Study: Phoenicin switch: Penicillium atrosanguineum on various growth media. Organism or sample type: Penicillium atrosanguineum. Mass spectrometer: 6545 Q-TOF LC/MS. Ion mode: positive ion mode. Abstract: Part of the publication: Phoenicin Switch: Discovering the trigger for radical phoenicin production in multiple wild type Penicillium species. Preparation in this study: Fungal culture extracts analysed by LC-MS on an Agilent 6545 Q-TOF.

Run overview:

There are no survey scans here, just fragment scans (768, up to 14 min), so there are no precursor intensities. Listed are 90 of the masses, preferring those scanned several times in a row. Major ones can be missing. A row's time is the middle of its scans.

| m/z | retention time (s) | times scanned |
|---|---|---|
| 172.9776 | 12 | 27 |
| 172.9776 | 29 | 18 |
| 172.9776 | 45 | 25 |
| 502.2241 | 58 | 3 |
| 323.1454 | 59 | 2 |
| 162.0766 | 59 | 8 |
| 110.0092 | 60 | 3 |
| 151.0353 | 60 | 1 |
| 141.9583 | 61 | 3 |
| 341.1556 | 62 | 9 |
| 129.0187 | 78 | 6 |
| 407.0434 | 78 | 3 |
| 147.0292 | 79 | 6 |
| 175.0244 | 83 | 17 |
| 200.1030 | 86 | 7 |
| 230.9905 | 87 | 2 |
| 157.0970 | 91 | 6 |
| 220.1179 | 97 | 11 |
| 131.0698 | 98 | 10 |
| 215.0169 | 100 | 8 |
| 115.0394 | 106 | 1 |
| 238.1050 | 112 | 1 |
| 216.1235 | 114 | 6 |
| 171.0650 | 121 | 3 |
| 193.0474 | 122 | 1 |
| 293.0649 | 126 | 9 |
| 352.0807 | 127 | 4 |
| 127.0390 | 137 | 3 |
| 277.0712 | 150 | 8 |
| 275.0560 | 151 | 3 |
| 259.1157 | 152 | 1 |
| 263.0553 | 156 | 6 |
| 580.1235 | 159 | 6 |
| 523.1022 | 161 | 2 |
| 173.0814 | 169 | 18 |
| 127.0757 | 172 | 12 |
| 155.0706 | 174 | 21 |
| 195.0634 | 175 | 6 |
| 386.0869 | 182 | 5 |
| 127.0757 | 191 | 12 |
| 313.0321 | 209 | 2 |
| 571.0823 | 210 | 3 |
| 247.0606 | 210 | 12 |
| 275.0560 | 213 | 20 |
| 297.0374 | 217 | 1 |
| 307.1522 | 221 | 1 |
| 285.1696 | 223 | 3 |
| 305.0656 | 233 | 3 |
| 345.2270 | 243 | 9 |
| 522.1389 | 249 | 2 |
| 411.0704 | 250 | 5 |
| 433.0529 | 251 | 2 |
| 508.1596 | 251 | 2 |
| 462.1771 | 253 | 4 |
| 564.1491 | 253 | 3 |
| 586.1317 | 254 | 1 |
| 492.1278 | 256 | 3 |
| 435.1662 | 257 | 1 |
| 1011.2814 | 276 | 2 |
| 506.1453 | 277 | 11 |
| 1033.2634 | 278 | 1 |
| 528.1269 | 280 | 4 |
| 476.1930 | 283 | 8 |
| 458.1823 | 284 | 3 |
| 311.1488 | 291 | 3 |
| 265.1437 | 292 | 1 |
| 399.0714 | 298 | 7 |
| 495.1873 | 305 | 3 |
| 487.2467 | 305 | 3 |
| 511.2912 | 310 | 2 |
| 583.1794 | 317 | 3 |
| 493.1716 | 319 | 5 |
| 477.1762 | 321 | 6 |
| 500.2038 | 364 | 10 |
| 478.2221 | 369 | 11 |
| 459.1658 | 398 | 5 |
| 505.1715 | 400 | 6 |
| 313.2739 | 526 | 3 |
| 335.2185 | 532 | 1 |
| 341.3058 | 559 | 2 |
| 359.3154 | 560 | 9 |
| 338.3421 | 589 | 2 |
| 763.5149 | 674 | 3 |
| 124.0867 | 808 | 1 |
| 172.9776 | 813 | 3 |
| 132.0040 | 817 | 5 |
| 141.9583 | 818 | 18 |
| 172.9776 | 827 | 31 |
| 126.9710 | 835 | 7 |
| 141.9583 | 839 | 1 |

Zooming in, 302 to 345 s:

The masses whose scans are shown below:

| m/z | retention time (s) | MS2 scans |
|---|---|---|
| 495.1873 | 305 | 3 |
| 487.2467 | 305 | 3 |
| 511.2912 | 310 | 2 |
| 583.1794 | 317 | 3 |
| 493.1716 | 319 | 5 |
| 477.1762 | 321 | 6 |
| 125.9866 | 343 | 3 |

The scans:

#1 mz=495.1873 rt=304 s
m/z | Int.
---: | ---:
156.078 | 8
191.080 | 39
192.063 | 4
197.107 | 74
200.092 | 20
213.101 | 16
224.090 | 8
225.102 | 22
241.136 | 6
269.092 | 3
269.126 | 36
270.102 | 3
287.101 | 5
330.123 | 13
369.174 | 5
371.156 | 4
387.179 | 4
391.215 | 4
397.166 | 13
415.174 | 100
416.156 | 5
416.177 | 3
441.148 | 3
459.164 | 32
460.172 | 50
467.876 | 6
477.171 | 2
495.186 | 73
Likely formula C25H26N4O7 ([M+H]+, ion C25H27N4O7+).
Fragment ions: 191.080: C10H11N2O2+; 197.107: C13H13N2+; 200.092: C9H14NO4+; 213.101: C13H13N2O+; 225.102: C14H13N2O+; 269.126: C13H19NO5+•; 287.101: C15H15N2O4+; 330.123: C20H16N3O2+; 459.164: C25H23N4O5+; 460.172: C25H24N4O5+•; 495.186: precursor

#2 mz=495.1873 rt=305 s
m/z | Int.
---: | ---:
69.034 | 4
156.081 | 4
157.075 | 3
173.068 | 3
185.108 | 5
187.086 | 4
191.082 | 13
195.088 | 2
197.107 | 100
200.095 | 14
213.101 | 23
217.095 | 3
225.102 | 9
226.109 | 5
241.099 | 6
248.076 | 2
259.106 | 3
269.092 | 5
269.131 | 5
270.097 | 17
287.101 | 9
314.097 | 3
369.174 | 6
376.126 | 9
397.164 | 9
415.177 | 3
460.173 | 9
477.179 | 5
Likely formula C25H26N4O7 ([M+H]+, ion C25H27N4O7+). Likely class: Carboxylic acids and derivatives.
Structure candidates for C25H26N4O7 [M+H]+, most likely first: CC(O)c1nc2ccccc2c(=O)n1C(CC1(O)c2ccccc2N2C(=O)C(C)(C)N(O)C21)C(=O)O (in silico) (19%); none of these (81%)
Fragment ions: 156.081: C11H10N+; 185.108: C12H13N2+; 191.082: C10H11N2O2+; 197.107: C13H13N2+; 200.095: C12H12N2O+•; 213.101: C13H13N2O+; 225.102: C14H13N2O+; 269.092: C15H13N2O3+; 269.131: C21H17+; 270.097: C12H16NO6+; 287.101: C15H15N2O4+; 477.179: C25H25N4O6+

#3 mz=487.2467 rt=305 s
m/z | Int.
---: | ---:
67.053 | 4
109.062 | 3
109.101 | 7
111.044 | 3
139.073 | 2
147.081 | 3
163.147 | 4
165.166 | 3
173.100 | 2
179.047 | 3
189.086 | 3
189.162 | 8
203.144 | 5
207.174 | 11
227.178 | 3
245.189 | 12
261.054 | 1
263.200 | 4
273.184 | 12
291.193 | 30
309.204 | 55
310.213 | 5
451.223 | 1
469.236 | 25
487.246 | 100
Mass differences fit H2O to 469.236. Low-mass fragments fit 111.044 C6H7O2+, 109.101 C8H13+.

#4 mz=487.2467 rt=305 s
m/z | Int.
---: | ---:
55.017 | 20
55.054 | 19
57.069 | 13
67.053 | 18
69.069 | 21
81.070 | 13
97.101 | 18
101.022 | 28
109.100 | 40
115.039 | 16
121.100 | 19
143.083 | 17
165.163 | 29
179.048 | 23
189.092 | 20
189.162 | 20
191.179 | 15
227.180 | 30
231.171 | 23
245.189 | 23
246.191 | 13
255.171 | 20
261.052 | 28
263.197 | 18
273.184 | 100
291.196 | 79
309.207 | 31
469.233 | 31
Low-mass fragments fit 121.100 C9H13+, 115.039 C5H7O3+, 109.100 C8H13+, 97.101 C7H13+, 81.070 C6H9+, 69.069 C5H9+, 67.053 C5H7+, 57.069 C4H9+, 55.054 C4H7+, 55.017 C3H3O+. Ranked ion formulas (unconfirmed): C23H39N2O7S+, score 0.13.

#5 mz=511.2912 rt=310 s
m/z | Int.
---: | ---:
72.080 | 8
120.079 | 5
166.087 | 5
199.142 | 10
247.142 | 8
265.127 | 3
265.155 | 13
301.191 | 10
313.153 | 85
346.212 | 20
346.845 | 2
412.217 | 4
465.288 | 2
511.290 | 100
Likely formula C28H38N4O5 ([M+H]+, ion C28H39N4O5+). Likely class: Polypeptides.
Structure candidates for C28H38N4O5 [M+H]+, most likely first: CC(C)C(N)C(=O)NC(C(=O)NC(Cc1ccccc1)C(=O)NC(Cc1ccccc1)C(=O)O)C(C)C (in silico) (20%); Bilaid A, CC(C)C(NC(=O)C(N)Cc1ccccc1)C(=O)NC(C(=O)NC(Cc1ccccc1)C(=O)O)C(C)C (3%); none of these (77%)
Fragment ions: 72.080: C4H10N+; 199.142: C10H19N2O2+; 265.155: C14H21N2O3+; 301.191: C18H25N2O2+; 313.153: C18H21N2O3+; 346.212: C19H28N3O3+; 511.290: precursor

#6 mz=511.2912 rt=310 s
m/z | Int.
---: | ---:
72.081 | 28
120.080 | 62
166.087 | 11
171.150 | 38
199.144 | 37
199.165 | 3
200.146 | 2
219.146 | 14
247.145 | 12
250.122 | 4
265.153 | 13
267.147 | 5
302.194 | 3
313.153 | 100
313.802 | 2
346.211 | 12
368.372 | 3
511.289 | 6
Likely formula C28H38N4O5 ([M+H]+, ion C28H39N4O5+). Likely class: Polypeptides.
Structure candidates for C28H38N4O5 [M+H]+, most likely first: CC(C)C(N)C(=O)NC(C(=O)NC(Cc1ccccc1)C(=O)NC(Cc1ccccc1)C(=O)O)C(C)C (in silico) (20%); Bilaid A, CC(C)C(NC(=O)C(N)Cc1ccccc1)C(=O)NC(C(=O)NC(Cc1ccccc1)C(=O)O)C(C)C (3%); none of these (77%)
Fragment ions: 72.081: C4H10N+; 120.080: C8H10N+; 166.087: C9H12NO2+; 171.150: C9H19N2O+; 199.144: C10H19N2O2+; 265.153: C14H21N2O3+; 267.147: C17H19N2O+; 313.153: C18H21N2O3+; 346.211: C19H28N3O3+; 511.289: precursor

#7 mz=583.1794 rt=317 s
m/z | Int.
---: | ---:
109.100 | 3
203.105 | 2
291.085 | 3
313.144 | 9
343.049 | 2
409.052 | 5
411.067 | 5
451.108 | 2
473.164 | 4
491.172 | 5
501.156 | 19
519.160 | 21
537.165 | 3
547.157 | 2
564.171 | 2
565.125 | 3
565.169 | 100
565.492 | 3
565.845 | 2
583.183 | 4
Mass differences fit H2O to 565.169. Ranked ion formulas (unconfirmed): C31H27N4O8+, score 0.08.

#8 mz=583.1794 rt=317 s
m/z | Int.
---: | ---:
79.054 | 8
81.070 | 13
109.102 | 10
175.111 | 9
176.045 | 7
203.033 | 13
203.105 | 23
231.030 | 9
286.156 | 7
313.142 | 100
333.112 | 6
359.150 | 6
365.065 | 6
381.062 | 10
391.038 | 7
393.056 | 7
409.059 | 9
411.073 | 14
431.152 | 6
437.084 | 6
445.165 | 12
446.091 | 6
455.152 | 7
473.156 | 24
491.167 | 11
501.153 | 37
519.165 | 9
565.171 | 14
Mass differences fit H2O to 565.171. Low-mass fragments fit 109.102 C8H13+, 81.070 C6H9+, 79.054 C6H7+.

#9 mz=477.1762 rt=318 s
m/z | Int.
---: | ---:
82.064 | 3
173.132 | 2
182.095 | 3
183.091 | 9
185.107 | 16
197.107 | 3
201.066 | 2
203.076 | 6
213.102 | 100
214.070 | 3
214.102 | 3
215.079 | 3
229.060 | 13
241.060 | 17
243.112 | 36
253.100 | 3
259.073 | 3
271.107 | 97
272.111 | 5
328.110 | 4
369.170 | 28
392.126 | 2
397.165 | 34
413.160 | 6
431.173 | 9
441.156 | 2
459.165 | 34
Likely formula C25H24N4O6 ([M+H]+, ion C25H25N4O6+). Likely class: Carboxylic acids and derivatives.
Structure candidates for C25H24N4O6 [M+H]+, most likely first: CC(=O)c1nc2ccccc2c(=O)n1C(CC1(O)c2ccccc2N2C(=O)C(C)(C)NC21)C(=O)O (23%); none of these (77%)
Fragment ions: 183.091: C12H11N2+; 185.107: C12H13N2+; 203.076: C6H11N4O4+; 213.102: C13H13N2O+; 229.060: C12H9N2O3+; 241.060: C13H9N2O3+; 243.112: C14H15N2O2+; 271.107: C15H15N2O3+; 413.160: C24H21N4O3+; 431.173: C24H23N4O4+; 459.165: C25H23N4O5+

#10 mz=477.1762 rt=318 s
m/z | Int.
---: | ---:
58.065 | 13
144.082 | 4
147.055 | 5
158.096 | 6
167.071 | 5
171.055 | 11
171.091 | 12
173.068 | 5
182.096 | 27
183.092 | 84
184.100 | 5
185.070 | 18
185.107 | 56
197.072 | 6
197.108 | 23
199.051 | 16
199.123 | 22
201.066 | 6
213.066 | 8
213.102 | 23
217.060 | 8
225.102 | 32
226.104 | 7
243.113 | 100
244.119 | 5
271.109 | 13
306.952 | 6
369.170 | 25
Level 3: related to the [M+H]+ ion of Tryptoquivaline Q, CC1(C)NC2N(C1=O)c1ccccc1C2(O)CC(C(=O)O)n1cnc2ccccc2c1=O, with +C2H2O (+42.0106 Da). Formula C25H24N4O6, [M+H]+. The link is tentative.
Fragment ions: 147.055: C8H7N2O+; 158.096: C11H12N+; 167.071: C9H11O3+; 171.055: C10H7N2O+; 171.091: C11H11N2+; 182.096: C13H12N+; 183.092: C12H11N2+; 185.070: C11H9N2O+; 185.107: C12H13N2+; 197.108: C13H13N2+; 199.123: C13H15N2+; 213.066: C12H9N2O2+; 213.102: C13H13N2O+; 217.060: C11H9N2O3+; 225.102: C14H13N2O+; 243.113: C14H15N2O2+; 244.119: C11H18NO5+; 271.109: C15H15N2O3+

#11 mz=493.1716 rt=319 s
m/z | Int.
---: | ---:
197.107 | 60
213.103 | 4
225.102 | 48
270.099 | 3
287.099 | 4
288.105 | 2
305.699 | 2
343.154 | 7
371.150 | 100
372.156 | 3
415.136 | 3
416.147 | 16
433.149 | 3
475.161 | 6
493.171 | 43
Likely formula C25H24N4O7 ([M+H]+, ion C25H25N4O7+). Likely class: Carboxylic acids and derivatives.
Structure candidates for C25H24N4O7 [M+H]+, most likely first: CC(=O)OC1(CC(C(=O)O)n2cnc3ccccc3c2=O)c2ccccc2N2C(=O)C(C)(C)N(O)C21 (in silico) (15%); CC(=O)ON1C2N(C(=O)C1(C)C)c1ccccc1C2(O)CC(C(=O)O)n1cnc2ccccc2c1=O (in silico) (6%); none of these (79%)
Fragment ions: 197.107: C13H13N2+; 213.103: C13H13N2O+; 225.102: C14H13N2O+; 475.161: C25H23N4O6+; 493.171: precursor

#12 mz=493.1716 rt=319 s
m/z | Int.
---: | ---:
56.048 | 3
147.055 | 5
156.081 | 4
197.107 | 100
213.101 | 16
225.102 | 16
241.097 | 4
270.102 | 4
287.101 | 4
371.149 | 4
Likely formula C25H24N4O7 ([M+H]+, ion C25H25N4O7+). Likely class: Carboxylic acids and derivatives.
Structure candidates for C25H24N4O7 [M+H]+, most likely first: CC(=O)OC1(CC(C(=O)O)n2cnc3ccccc3c2=O)c2ccccc2N2C(=O)C(C)(C)N(O)C21 (in silico) (13%); CC(=O)ON1C2N(C(=O)C1(C)C)c1ccccc1C2(O)CC(C(=O)O)n1cnc2ccccc2c1=O (in silico) (5%); none of these (82%)
Fragment ions: 147.055: C8H7N2O+; 156.081: C11H10N+; 197.107: C13H13N2+; 213.101: C13H13N2O+; 225.102: C14H13N2O+; 287.101: C15H15N2O4+

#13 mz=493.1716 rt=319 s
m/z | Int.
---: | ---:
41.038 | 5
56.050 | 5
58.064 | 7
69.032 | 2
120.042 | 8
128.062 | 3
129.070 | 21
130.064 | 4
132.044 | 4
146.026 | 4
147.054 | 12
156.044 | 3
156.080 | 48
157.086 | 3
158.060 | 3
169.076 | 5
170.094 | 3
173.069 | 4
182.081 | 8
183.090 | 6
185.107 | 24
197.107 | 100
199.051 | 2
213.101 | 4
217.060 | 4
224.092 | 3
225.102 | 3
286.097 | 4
Likely formula C25H24N4O7 ([M+H]+, ion C25H25N4O7+).
Fragment ions: 41.038: C3H5+; 56.050: C3H6N+; 129.070: C10H9+; 132.044: C8H6NO+; 147.054: C8H7N2O+; 156.080: C11H10N+; 169.076: C11H9N2+; 182.081: C9H12NO3+; 185.107: C12H13N2+; 197.107: C13H13N2+; 213.101: C13H13N2O+

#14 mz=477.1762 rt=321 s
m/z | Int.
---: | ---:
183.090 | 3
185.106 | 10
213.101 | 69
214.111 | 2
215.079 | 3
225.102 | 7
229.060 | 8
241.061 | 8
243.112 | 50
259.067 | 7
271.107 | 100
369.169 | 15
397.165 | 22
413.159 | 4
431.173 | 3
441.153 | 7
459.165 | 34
Likely formula C25H24N4O6 ([M+H]+, ion C25H25N4O6+). Likely class: Carboxylic acids and derivatives.
Structure candidates for C25H24N4O6 [M+H]+, most likely first: CC(=O)c1nc2ccccc2c(=O)n1C(CC1(O)c2ccccc2N2C(=O)C(C)(C)NC21)C(=O)O (23%); none of these (77%)
Fragment ions: 185.106: C12H13N2+; 213.101: C13H13N2O+; 225.102: C14H13N2O+; 229.060: C12H9N2O3+; 241.061: C13H9N2O3+; 243.112: C14H15N2O2+; 259.067: C8H11N4O6+; 271.107: C15H15N2O3+; 413.159: C24H21N4O3+; 441.153: C25H21N4O4+; 459.165: C25H23N4O5+

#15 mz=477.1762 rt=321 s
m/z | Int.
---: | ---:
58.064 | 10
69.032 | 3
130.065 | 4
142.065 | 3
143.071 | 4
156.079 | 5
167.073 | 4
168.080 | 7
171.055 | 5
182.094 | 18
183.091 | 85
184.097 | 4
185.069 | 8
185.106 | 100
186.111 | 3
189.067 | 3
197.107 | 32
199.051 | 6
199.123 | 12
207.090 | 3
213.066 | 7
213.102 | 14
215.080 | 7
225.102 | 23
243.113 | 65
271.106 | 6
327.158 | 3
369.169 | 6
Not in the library, but it fragments like Tryptoquivaline Q (CC1(C)NC2N(C1=O)c1ccccc1C2(O)CC(C(=O)O)n1cnc2ccccc2c1=O) offset by +42.0106 = +C2H2O. So [M+H]+ of C25H24N4O6. The formula is firmer than the structure.
Fragment ions: 130.065: C9H8N+; 142.065: C10H8N+; 168.080: C12H10N+; 171.055: C10H7N2O+; 182.094: C10H14O3+•; 183.091: C12H11N2+; 185.106: C12H13N2+; 197.107: C13H13N2+; 199.123: C13H15N2+; 213.066: C12H9N2O2+; 213.102: C13H13N2O+; 215.080: C12H11N2O2+; 225.102: C14H13N2O+; 243.113: C14H15N2O2+; 271.106: C15H15N2O3+

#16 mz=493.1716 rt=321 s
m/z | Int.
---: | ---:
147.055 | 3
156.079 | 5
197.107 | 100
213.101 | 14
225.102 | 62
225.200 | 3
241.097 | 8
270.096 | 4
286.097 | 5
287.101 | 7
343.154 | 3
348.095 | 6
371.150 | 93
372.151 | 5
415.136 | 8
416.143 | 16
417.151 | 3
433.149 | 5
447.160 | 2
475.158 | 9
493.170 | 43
Likely formula C25H24N4O7 ([M+H]+, ion C25H25N4O7+). Likely class: Carboxylic acids and derivatives.
Structure candidates for C25H24N4O7 [M+H]+, most likely first: CC(=O)OC1(CC(C(=O)O)n2cnc3ccccc3c2=O)c2ccccc2N2C(=O)C(C)(C)N(O)C21 (in silico) (15%); CC(=O)ON1C2N(C(=O)C1(C)C)c1ccccc1C2(O)CC(C(=O)O)n1cnc2ccccc2c1=O (in silico) (6%); none of these (79%)
Fragment ions: 197.107: C13H13N2+; 213.101: C13H13N2O+; 225.102: C14H13N2O+; 241.097: C14H13N2O2+; 286.097: C18H12N3O+; 287.101: C15H15N2O4+; 416.143: C20H22N3O7+; 433.149: C23H21N4O5+; 475.158: C25H23N4O6+; 493.170: precursor

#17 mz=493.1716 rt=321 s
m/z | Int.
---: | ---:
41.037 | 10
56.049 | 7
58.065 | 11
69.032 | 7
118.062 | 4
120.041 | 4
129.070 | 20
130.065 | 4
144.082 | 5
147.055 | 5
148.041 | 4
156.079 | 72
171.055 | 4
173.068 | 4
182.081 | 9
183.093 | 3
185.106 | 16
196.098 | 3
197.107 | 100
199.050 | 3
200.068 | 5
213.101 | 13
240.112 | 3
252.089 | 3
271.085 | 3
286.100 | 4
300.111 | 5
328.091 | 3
Likely formula C25H24N4O7 ([M+H]+, ion C25H25N4O7+).
Fragment ions: 41.037: C3H5+; 56.049: C3H6N+; 58.065: C3H8N+; 129.070: C10H9+; 147.055: C8H7N2O+; 171.055: C10H7N2O+; 182.081: C9H12NO3+; 185.106: C12H13N2+; 197.107: C13H13N2+; 213.101: C13H13N2O+; 300.111: C19H14N3O+

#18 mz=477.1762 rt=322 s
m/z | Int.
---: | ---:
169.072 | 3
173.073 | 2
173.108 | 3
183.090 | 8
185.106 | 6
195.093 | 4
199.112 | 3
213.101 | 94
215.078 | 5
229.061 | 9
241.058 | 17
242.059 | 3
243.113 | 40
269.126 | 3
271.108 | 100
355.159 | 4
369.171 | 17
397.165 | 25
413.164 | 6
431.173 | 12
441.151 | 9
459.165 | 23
Likely formula C25H24N4O6 ([M+H]+, ion C25H25N4O6+). Likely class: Carboxylic acids and derivatives.
Structure candidates for C25H24N4O6 [M+H]+, most likely first: CC(=O)c1nc2ccccc2c(=O)n1C(CC1(O)c2ccccc2N2C(=O)C(C)(C)NC21)C(=O)O (23%); none of these (77%)
Fragment ions: 185.106: C12H13N2+; 213.101: C13H13N2O+; 229.061: C12H9N2O3+; 243.113: C14H15N2O2+; 271.108: C15H15N2O3+; 431.173: C24H23N4O4+; 459.165: C25H23N4O5+

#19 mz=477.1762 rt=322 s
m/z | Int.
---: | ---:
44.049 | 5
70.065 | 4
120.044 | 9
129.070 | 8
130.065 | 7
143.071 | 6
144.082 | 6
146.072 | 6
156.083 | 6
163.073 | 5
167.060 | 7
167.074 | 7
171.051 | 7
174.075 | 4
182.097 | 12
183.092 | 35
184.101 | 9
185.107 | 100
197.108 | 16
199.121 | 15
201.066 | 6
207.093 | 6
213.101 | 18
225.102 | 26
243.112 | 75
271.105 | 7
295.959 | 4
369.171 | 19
Likely formula C25H24N4O6 ([M+H]+, ion C25H25N4O6+).
Structure candidates for C25H24N4O6 [M+H]+, most likely first: CC(=O)c1nc2ccccc2c(=O)n1C(CC1(O)c2ccccc2N2C(=O)C(C)(C)NC21)C(=O)O (17%); none of these (83%)
Fragment ions: 44.049: C2H6N+; 70.065: C4H8N+; 120.044: C7H6NO+; 129.070: C10H9+; 130.065: C9H8N+; 146.072: C8H8N3+; 167.060: C11H7N2+; 171.051: C5H7N4O3+; 182.097: C13H12N+; 183.092: C12H11N2+; 185.107: C12H13N2+; 197.108: C13H13N2+; 199.121: C13H15N2+; 201.066: C11H9N2O2+; 213.101: C13H13N2O+; 225.102: C14H13N2O+; 243.112: C14H15N2O2+; 271.105: C15H15N2O3+

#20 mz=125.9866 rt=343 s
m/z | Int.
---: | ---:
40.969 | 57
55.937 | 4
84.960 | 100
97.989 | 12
Reads as inorganic or metal-containing ion.

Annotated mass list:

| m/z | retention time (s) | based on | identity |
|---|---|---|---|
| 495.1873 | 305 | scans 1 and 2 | probably C25H26N4O7 [M+H]+ |
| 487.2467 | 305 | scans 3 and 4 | unknown |
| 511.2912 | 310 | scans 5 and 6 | probably C28H38N4O5 [M+H]+ |
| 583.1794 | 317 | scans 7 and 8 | unknown |
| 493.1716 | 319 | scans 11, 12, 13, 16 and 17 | probably C25H24N4O7 [M+H]+ |
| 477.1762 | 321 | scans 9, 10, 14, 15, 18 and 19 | probably C25H24N4O6 [M+H]+ |
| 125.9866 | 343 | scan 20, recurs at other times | probably an inorganic or metal-containing ion (perhaps background, or a peak's tail) |